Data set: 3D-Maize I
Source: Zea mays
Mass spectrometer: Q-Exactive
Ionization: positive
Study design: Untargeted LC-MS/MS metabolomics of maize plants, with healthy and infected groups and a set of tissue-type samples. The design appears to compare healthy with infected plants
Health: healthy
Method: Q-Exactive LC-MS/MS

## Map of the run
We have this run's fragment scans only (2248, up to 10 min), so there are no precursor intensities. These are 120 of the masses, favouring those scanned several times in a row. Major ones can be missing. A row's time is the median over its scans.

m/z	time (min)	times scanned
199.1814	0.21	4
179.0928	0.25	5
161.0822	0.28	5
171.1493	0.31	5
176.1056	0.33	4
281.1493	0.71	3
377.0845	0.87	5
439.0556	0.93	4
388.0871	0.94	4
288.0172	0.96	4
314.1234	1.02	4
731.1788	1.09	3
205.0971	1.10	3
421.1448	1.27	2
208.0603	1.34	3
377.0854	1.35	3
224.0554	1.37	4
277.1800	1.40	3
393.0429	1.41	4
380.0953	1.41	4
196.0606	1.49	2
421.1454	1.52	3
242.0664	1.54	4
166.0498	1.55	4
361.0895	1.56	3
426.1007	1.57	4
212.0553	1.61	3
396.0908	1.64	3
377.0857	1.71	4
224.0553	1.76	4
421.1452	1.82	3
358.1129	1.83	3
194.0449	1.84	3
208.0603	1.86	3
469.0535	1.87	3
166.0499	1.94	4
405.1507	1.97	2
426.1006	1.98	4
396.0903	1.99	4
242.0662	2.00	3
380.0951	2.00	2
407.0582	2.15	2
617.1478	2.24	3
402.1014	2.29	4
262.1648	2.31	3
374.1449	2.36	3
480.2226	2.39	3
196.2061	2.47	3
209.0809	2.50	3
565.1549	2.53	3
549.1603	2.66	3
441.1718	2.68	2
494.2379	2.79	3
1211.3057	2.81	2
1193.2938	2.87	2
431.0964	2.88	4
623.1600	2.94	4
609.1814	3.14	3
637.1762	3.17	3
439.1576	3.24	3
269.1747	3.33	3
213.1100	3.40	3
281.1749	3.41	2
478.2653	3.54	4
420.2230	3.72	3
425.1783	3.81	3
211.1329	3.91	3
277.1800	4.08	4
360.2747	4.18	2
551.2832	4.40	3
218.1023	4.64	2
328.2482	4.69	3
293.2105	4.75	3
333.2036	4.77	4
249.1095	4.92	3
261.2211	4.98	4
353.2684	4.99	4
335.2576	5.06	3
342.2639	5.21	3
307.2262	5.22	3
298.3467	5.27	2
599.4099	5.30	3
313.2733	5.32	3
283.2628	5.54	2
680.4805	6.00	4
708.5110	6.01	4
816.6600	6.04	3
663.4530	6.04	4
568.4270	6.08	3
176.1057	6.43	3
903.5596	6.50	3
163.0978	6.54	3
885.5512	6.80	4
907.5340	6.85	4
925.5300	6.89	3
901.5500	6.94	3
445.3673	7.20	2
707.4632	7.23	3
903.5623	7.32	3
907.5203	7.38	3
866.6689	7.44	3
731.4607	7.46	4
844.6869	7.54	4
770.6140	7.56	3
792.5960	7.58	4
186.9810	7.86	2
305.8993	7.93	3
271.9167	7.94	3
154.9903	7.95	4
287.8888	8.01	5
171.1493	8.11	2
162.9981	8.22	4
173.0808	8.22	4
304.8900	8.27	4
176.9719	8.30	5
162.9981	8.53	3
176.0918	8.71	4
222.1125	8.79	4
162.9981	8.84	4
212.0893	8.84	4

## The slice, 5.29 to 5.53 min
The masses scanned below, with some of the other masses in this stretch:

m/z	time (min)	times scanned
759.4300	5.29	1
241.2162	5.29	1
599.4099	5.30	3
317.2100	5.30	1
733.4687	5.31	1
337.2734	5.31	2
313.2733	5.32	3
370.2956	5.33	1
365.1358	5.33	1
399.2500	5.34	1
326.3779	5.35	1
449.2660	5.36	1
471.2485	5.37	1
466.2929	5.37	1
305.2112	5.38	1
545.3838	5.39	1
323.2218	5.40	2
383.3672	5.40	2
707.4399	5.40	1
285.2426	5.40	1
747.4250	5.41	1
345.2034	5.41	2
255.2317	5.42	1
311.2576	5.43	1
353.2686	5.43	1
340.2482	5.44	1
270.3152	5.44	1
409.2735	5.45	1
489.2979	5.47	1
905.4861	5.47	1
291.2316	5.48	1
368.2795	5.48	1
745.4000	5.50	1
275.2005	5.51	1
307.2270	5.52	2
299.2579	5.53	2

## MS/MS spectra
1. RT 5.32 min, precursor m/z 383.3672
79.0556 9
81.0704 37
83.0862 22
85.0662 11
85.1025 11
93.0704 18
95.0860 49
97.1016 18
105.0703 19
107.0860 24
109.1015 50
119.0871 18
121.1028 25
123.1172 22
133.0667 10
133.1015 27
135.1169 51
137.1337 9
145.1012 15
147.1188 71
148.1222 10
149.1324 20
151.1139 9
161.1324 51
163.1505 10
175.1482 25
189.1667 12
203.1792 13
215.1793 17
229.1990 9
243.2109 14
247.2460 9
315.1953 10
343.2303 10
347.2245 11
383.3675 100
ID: Ion formula C28H47+; adduct and structure open. Confidence 1.00. Likely class: Steroids and steroid derivatives.
Candidates, with the chance of each: 0.26 Campesterol, CC(C)C(C)CCC(C)C1CCC2C3CC=C4CC(O)CCC4(C)C3CCC12C as [M+H-H2O]+; 0.04 6alpha-hydroxycampestanol, CC(C)C(C)CCC(C)C1CCC2C3CC(O)C4CC(O)CCC4(C)C3CCC12C as [M+H-2H2O]+; 0.70 other
Fragment ions: 81.0704 = C6H9+; 83.0862 = C6H11+; 93.0704 = C7H9+; 95.0860 = C7H11+; 97.1016 = C7H13+; 105.0703 = C8H9+; 107.0860 = C8H11+; 109.1015 = C8H13+; 123.1172 = C9H15+; 133.1015 = C10H13+; 135.1169 = C10H15+; 137.1337 = C10H17+; 145.1012 = C11H13+; 149.1324 = C11H17+; 161.1324 = C12H17+; 175.1482 = C13H19+; 203.1792 = C15H23+; 215.1793 = C16H23+; 243.2109 = C18H27+; 383.3675 = C28H47+ (precursor)

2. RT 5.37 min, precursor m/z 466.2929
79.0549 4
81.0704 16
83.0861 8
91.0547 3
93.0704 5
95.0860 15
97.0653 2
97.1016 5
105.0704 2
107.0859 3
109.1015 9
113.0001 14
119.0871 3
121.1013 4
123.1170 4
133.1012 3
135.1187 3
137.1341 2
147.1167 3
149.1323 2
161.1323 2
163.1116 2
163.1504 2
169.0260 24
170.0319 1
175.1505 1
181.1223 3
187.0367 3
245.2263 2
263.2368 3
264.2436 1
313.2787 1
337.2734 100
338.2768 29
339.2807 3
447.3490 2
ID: Tentatively CCCCCC=CCC=CCCCCCCCC(=O)OCC(O)COP(=O)(O)OC or a related isomer (C22H41O7P, [M+NH4]+). Confidence 0.51. Likely class: Glycerophospholipids.
Fragment ions: 81.0704 = C6H9+; 83.0861 = C6H11+; 93.0704 = C7H9+; 95.0860 = C7H11+; 97.1016 = C7H13+; 109.1015 = C8H13+; 113.0001 = CH6O4P+; 121.1013 = C9H13+; 123.1170 = C9H15+; 169.0260 = C4H10O5P+; 337.2734 = C21H37O3+

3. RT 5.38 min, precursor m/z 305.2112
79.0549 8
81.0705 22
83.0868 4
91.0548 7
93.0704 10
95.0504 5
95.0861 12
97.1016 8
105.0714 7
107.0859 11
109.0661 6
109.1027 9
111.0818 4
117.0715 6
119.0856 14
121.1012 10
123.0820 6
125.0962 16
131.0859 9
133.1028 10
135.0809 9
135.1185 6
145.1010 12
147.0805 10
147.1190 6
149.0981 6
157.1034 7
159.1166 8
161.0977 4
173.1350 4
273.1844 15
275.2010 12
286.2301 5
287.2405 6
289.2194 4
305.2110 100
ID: Ion formula C19H29O3+; adduct and structure open. Confidence 1.00.
Fragment ions: 79.0549 = C6H7+; 81.0705 = C6H9+; 91.0548 = C7H7+; 93.0704 = C7H9+; 95.0861 = C7H11+; 97.1016 = C7H13+; 107.0859 = C8H11+; 119.0856 = C9H11+; 121.1012 = C9H13+; 125.0962 = C8H13O+; 131.0859 = C10H11+; 135.0809 = C9H11O+; 145.1010 = C11H13+; 147.0805 = C10H11O+; 159.1166 = C12H15+; 275.2010 = C18H27O2+ (CH2O lost); 305.2110 = C19H29O3+ (precursor)

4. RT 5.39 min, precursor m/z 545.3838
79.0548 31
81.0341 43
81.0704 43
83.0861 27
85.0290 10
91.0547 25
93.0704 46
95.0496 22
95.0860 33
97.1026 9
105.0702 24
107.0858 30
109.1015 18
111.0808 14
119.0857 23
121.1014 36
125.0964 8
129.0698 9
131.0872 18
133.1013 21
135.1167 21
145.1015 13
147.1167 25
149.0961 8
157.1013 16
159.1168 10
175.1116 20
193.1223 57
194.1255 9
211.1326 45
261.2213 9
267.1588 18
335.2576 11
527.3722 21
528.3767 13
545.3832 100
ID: Ion formula C33H53O6+; adduct and structure open. Confidence 0.94.
Fragment ions: 79.0548 = C6H7+; 81.0341 = C5H5O+; 81.0704 = C6H9+; 83.0861 = C6H11+; 85.0290 = C4H5O2+; 91.0547 = C7H7+; 93.0704 = C7H9+; 95.0496 = C6H7O+; 95.0860 = C7H11+; 105.0702 = C8H9+; 107.0858 = C8H11+; 109.1015 = C8H13+; 111.0808 = C7H11O+; 119.0857 = C9H11+; 121.1014 = C9H13+; 125.0964 = C8H13O+; 129.0698 = C10H9+; 133.1013 = C10H13+; 135.1167 = C10H15+; 145.1015 = C11H13+; 147.1167 = C11H15+; 149.0961 = C10H13O+; 157.1013 = C12H13+; 159.1168 = C12H15+; 175.1116 = C12H15O+; 193.1223 = C12H17O2+; 211.1326 = C12H19O3+; 261.2213 = C18H29O+; 267.1588 = C15H23O4+; 545.3832 = C33H53O6+ (precursor)

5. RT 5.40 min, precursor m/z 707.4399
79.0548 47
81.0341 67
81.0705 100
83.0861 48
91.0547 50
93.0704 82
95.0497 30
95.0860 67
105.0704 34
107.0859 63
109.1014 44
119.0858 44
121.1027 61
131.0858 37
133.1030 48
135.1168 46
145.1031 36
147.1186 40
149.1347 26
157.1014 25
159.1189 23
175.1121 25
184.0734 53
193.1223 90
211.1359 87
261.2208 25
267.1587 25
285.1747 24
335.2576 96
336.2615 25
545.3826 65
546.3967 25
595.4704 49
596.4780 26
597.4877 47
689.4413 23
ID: Low-mass fragments fit 157.1014 C12H13+, 135.1168 C10H15+, 131.0858 C10H11+, 119.0858 C9H11+, 109.1014 C8H13+, 107.0859 C8H11+, 105.0704 C8H9+, 95.0860 C7H11+, 95.0497 C6H7O+, 93.0704 C7H9+, 91.0547 C7H7+, 83.0861 C6H11+, 81.0705 C6H9+, 81.0341 C5H5O+, 79.0548 C6H7+. Possible markers: 91.0547 (benzyl or tropylium).

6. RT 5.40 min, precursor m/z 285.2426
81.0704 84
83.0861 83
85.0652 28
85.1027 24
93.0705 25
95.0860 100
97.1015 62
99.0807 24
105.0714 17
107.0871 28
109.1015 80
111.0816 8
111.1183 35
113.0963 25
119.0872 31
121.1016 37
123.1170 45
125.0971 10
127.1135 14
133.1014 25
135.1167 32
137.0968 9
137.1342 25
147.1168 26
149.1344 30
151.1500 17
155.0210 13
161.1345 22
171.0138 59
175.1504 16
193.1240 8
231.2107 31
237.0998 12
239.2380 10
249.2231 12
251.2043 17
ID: Ion formula C17H33O3+; adduct and structure open. Confidence 1.00.
Fragment ions: 81.0704 = C6H9+; 83.0861 = C6H11+; 85.0652 = C5H9O+; 93.0705 = C7H9+; 95.0860 = C7H11+; 97.1015 = C7H13+; 99.0807 = C6H11O+; 109.1015 = C8H13+; 111.0816 = C7H11O+; 113.0963 = C7H13O+; 121.1016 = C9H13+; 123.1170 = C9H15+; 125.0971 = C8H13O+; 133.1014 = C10H13+; 135.1167 = C10H15+; 137.0968 = C9H13O+; 147.1168 = C11H15+; 231.2107 = C17H27+ (3 H2O lost); 239.2380 = C16H31O+ (CH2O2 lost)

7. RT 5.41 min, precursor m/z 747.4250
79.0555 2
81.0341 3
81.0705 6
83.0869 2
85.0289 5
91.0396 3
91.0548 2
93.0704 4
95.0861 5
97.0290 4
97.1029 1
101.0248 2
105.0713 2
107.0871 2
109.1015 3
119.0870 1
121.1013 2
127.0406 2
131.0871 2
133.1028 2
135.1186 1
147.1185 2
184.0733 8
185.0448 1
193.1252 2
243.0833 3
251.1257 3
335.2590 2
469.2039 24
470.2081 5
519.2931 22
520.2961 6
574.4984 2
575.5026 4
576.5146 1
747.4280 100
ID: Low-mass fragments fit 121.1013 C9H13+, 109.1015 C8H13+, 97.0290 C5H5O2+, 95.0861 C7H11+, 93.0704 C7H9+, 91.0548 C7H7+, 91.0396 C3H7O3+, 85.0289 C4H5O2+, 81.0705 C6H9+, 81.0341 C5H5O+.

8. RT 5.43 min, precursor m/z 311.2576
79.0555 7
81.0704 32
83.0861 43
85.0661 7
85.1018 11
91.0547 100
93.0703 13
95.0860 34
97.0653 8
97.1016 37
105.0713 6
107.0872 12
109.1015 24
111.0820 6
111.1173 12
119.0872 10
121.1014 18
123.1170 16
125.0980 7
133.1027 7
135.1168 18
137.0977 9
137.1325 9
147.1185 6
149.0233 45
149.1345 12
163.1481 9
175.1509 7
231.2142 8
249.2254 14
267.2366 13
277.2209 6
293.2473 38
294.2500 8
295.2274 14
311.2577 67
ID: Ion formula C19H35O3+; adduct and structure open. A better scan would help confirm this. Confidence 0.96.
Fragment ions: 81.0704 = C6H9+; 83.0861 = C6H11+; 85.1018 = C6H13+; 91.0547 = C7H7+; 93.0703 = C7H9+; 95.0860 = C7H11+; 97.0653 = C6H9O+; 97.1016 = C7H13+; 109.1015 = C8H13+; 111.1173 = C8H15+; 121.1014 = C9H13+; 123.1170 = C9H15+; 135.1168 = C10H15+; 137.1325 = C10H17+; 163.1481 = C12H19+; 293.2473 = C19H33O2+ (H2O lost); 295.2274 = C18H31O3+ (CH4 lost); 311.2577 = C19H35O3+ (precursor)

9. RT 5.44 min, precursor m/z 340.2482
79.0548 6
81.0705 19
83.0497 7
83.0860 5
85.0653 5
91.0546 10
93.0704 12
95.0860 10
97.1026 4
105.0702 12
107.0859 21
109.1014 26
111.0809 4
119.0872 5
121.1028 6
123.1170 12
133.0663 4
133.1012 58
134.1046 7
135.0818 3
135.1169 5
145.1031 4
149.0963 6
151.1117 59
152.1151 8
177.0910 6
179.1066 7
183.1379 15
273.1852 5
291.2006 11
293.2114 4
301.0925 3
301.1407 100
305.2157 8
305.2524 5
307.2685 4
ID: C19H34NO4+; most likely C19H30O4 as [M+NH4]+. No structure assigned. Confidence 0.96.
Fragment ions: 79.0548 = C6H7+; 81.0705 = C6H9+; 83.0497 = C5H7O+; 83.0860 = C6H11+; 85.0653 = C5H9O+; 91.0546 = C7H7+; 93.0704 = C7H9+; 95.0860 = C7H11+; 105.0702 = C8H9+; 107.0859 = C8H11+; 109.1014 = C8H13+; 123.1170 = C9H15+; 133.1012 = C10H13+; 135.1169 = C10H15+; 149.0963 = C10H13O+; 151.1117 = C10H15O+; 177.0910 = C11H13O2+; 179.1066 = C11H15O2+; 183.1379 = C11H19O2+; 273.1852 = C18H25O2+

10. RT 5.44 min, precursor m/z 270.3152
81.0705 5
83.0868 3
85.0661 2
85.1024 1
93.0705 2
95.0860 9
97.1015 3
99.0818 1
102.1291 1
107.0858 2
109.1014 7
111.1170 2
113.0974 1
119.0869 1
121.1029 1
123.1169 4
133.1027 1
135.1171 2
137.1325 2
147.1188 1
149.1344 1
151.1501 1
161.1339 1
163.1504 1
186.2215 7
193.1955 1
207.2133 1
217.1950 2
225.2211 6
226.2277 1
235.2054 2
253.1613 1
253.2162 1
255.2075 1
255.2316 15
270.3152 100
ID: Ion formula C18H40N+; adduct and structure open. A better scan would help confirm this.

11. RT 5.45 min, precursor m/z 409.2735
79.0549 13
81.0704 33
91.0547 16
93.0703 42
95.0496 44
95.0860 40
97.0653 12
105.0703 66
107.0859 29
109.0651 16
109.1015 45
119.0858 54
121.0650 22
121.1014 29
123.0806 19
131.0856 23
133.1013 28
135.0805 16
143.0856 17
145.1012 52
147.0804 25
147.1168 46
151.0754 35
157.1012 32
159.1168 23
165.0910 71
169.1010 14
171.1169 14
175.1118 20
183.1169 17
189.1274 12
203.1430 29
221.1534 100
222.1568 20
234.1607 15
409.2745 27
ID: Ion formula C27H37O3+; adduct and structure open. Confidence 0.99. Likely class: Prenol lipids.
Fragment ions: 79.0549 = C6H7+; 81.0704 = C6H9+; 91.0547 = C7H7+; 93.0703 = C7H9+; 95.0496 = C6H7O+; 95.0860 = C7H11+; 97.0653 = C6H9O+; 105.0703 = C8H9+; 107.0859 = C8H11+; 109.0651 = C7H9O+; 109.1015 = C8H13+; 119.0858 = C9H11+; 121.0650 = C8H9O+; 121.1014 = C9H13+; 123.0806 = C8H11O+; 131.0856 = C10H11+; 133.1013 = C10H13+; 135.0805 = C9H11O+; 143.0856 = C11H11+; 145.1012 = C11H13+; 147.0804 = C10H11O+; 147.1168 = C11H15+; 151.0754 = C9H11O2+; 157.1012 = C12H13+; 159.1168 = C12H15+; 165.0910 = C10H13O2+; 169.1010 = C13H13+; 171.1169 = C13H15+; 175.1118 = C12H15O+; 183.1169 = C14H15+; 189.1274 = C13H17O+; 203.1430 = C14H19O+; 221.1534 = C14H21O2+; 409.2745 = C27H37O3+ (precursor)

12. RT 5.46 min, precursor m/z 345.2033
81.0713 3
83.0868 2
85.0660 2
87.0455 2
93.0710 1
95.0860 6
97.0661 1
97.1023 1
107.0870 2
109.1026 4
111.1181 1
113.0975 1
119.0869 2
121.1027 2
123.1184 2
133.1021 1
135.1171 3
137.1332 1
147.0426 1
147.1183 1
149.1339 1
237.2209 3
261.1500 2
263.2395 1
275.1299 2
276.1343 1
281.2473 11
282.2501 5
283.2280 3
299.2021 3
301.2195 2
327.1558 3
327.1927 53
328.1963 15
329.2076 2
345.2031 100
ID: Appears at about the same time as scan 9, and together they fit one molecule, C19H30O4, as [M+NH4]+ there and [M+Na]+ here. The ion is then C19H30NaO4+.

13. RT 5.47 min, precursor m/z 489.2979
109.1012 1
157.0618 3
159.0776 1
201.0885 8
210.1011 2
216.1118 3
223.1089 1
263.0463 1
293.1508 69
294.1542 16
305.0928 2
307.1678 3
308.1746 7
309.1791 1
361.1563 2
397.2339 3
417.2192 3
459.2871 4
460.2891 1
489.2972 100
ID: C30H42NaO4+; most likely C30H42O4 as [M+Na]+. No structure assigned.

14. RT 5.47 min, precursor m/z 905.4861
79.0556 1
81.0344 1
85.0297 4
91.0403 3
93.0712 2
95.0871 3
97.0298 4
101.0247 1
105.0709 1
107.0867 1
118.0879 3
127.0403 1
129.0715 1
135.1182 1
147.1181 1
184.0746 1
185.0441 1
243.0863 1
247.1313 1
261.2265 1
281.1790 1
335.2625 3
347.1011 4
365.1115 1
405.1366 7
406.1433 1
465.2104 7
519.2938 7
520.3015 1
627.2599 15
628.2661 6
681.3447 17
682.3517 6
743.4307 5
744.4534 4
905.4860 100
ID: Ion formula probably C46H74NaO16+. This ion alone may not settle the call.

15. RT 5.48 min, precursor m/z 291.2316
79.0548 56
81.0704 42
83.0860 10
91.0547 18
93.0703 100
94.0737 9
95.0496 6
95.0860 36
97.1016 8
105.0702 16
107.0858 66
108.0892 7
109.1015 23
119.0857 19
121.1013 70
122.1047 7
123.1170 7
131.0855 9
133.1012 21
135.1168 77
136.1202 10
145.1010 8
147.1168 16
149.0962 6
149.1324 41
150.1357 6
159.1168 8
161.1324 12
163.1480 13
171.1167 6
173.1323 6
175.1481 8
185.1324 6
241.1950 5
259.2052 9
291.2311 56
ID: Ion formula C19H31O2+; adduct and structure open. Confidence 1.00. Likely class: Fatty Acyls.
Fragment ions: 79.0548 = C6H7+; 81.0704 = C6H9+; 83.0860 = C6H11+; 91.0547 = C7H7+; 93.0703 = C7H9+; 95.0496 = C6H7O+; 95.0860 = C7H11+; 97.1016 = C7H13+; 105.0702 = C8H9+; 107.0858 = C8H11+; 109.1015 = C8H13+; 119.0857 = C9H11+; 121.1013 = C9H13+; 123.1170 = C9H15+; 131.0855 = C10H11+; 133.1012 = C10H13+; 135.1168 = C10H15+; 145.1010 = C11H13+; 147.1168 = C11H15+; 149.0962 = C10H13O+; 149.1324 = C11H17+; 159.1168 = C12H15+; 161.1324 = C12H17+; 163.1480 = C12H19+; 173.1323 = C13H17+; 175.1481 = C13H19+; 241.1950 = C18H25+; 291.2311 = C19H31O2+ (precursor)

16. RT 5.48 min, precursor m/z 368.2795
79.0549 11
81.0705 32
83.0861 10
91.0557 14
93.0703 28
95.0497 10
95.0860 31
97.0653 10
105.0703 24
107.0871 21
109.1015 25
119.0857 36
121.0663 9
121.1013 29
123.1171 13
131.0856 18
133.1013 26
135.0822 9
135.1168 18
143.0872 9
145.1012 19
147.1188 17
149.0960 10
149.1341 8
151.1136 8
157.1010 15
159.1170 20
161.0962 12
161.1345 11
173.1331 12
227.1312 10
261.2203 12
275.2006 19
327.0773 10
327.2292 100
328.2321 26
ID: C21H38NO4+; most likely C21H34O4 as [M+NH4]+. No structure assigned. Confidence 0.98.
Fragment ions: 79.0549 = C6H7+; 81.0705 = C6H9+; 83.0861 = C6H11+; 93.0703 = C7H9+; 95.0497 = C6H7O+; 95.0860 = C7H11+; 97.0653 = C6H9O+; 105.0703 = C8H9+; 109.1015 = C8H13+; 119.0857 = C9H11+; 121.1013 = C9H13+; 123.1171 = C9H15+; 131.0856 = C10H11+; 133.1013 = C10H13+; 135.1168 = C10H15+; 145.1012 = C11H13+; 149.0960 = C10H13O+; 157.1010 = C12H13+; 159.1170 = C12H15+; 161.0962 = C11H13O+; 173.1331 = C13H17+; 275.2006 = C18H27O2+

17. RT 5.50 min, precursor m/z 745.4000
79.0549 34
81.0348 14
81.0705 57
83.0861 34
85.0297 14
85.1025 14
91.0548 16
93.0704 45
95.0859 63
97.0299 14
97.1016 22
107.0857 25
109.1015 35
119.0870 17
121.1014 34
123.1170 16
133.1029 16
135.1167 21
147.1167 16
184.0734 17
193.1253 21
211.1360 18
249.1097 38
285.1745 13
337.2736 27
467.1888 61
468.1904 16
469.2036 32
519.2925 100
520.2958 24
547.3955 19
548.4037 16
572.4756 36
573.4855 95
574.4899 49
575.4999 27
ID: Low-mass fragments fit 147.1167 C11H15+, 135.1167 C10H15+, 123.1170 C9H15+, 121.1014 C9H13+, 109.1015 C8H13+, 107.0857 C8H11+, 97.1016 C7H13+, 95.0859 C7H11+, 93.0704 C7H9+, 91.0548 C7H7+, 83.0861 C6H11+, 81.0705 C6H9+, 79.0549 C6H7+. Possible markers: 91.0548 (benzyl or tropylium).

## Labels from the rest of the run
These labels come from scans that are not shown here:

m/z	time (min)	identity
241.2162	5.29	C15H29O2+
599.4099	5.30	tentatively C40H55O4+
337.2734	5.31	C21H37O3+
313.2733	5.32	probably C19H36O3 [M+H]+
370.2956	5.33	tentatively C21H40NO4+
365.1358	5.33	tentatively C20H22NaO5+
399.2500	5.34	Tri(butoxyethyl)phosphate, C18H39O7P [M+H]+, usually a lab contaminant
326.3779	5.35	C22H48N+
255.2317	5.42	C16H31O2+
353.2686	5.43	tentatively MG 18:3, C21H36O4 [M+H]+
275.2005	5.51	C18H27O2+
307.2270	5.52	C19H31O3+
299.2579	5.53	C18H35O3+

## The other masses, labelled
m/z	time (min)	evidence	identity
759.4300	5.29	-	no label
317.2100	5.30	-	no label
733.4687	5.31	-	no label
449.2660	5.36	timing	probably [M+H]+ of the molecule that gives 466.2929 (tentatively CCCCCC=CCC=CCCCCCCCC(=O)OCC(O)COP(=O)(O)OC or an isomer)
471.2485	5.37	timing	probably [M+Na]+ of the molecule that gives 466.2929 (tentatively CCCCCC=CCC=CCCCCCCCC(=O)OCC(O)COP(=O)(O)OC or an isomer)
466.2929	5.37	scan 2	tentatively CCCCCC=CCC=CCCCCCCCC(=O)OCC(O)COP(=O)(O)OC or an isomer, C22H41O7P [M+NH4]+
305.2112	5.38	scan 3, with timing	probably [M+H-H2O]+ of the molecule that gives 340.2482 (C19H30O4)
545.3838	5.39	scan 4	C33H53O6+
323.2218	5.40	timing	probably [M+H]+ of the molecule that gives 340.2482 (C19H30O4)
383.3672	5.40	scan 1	C28H47+
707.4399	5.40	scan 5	no label
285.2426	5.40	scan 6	C17H33O3+
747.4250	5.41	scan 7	no label
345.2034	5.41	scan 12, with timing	probably [M+Na]+ of the molecule that gives 340.2482 (C19H30O4)
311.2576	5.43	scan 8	probably C19H35O3+
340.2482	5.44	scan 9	probably C19H30O4 [M+NH4]+
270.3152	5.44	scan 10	probably C18H40N+
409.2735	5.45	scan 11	C27H37O3+
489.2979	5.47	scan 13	probably C30H42O4 [M+Na]+
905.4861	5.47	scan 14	tentatively C46H74NaO16+
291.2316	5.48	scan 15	C19H31O2+
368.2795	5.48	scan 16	probably C21H34O4 [M+NH4]+
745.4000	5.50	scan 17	no label

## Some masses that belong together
- At 5.37 min, 3 masses probably come from one molecule, tentatively CCCCCC=CCC=CCCCCCCCC(=O)OCC(O)COP(=O)(O)OC or an isomer (C22H41O7P): 466.2929 [M+NH4]+, 449.2660 [M+H]+ and 471.2485 [M+Na]+.
- At 5.44 min, 4 masses probably come from one molecule, C19H30O4: 340.2482 [M+NH4]+, 323.2218 [M+H]+, 345.2034 [M+Na]+ and 305.2112 [M+H-H2O]+.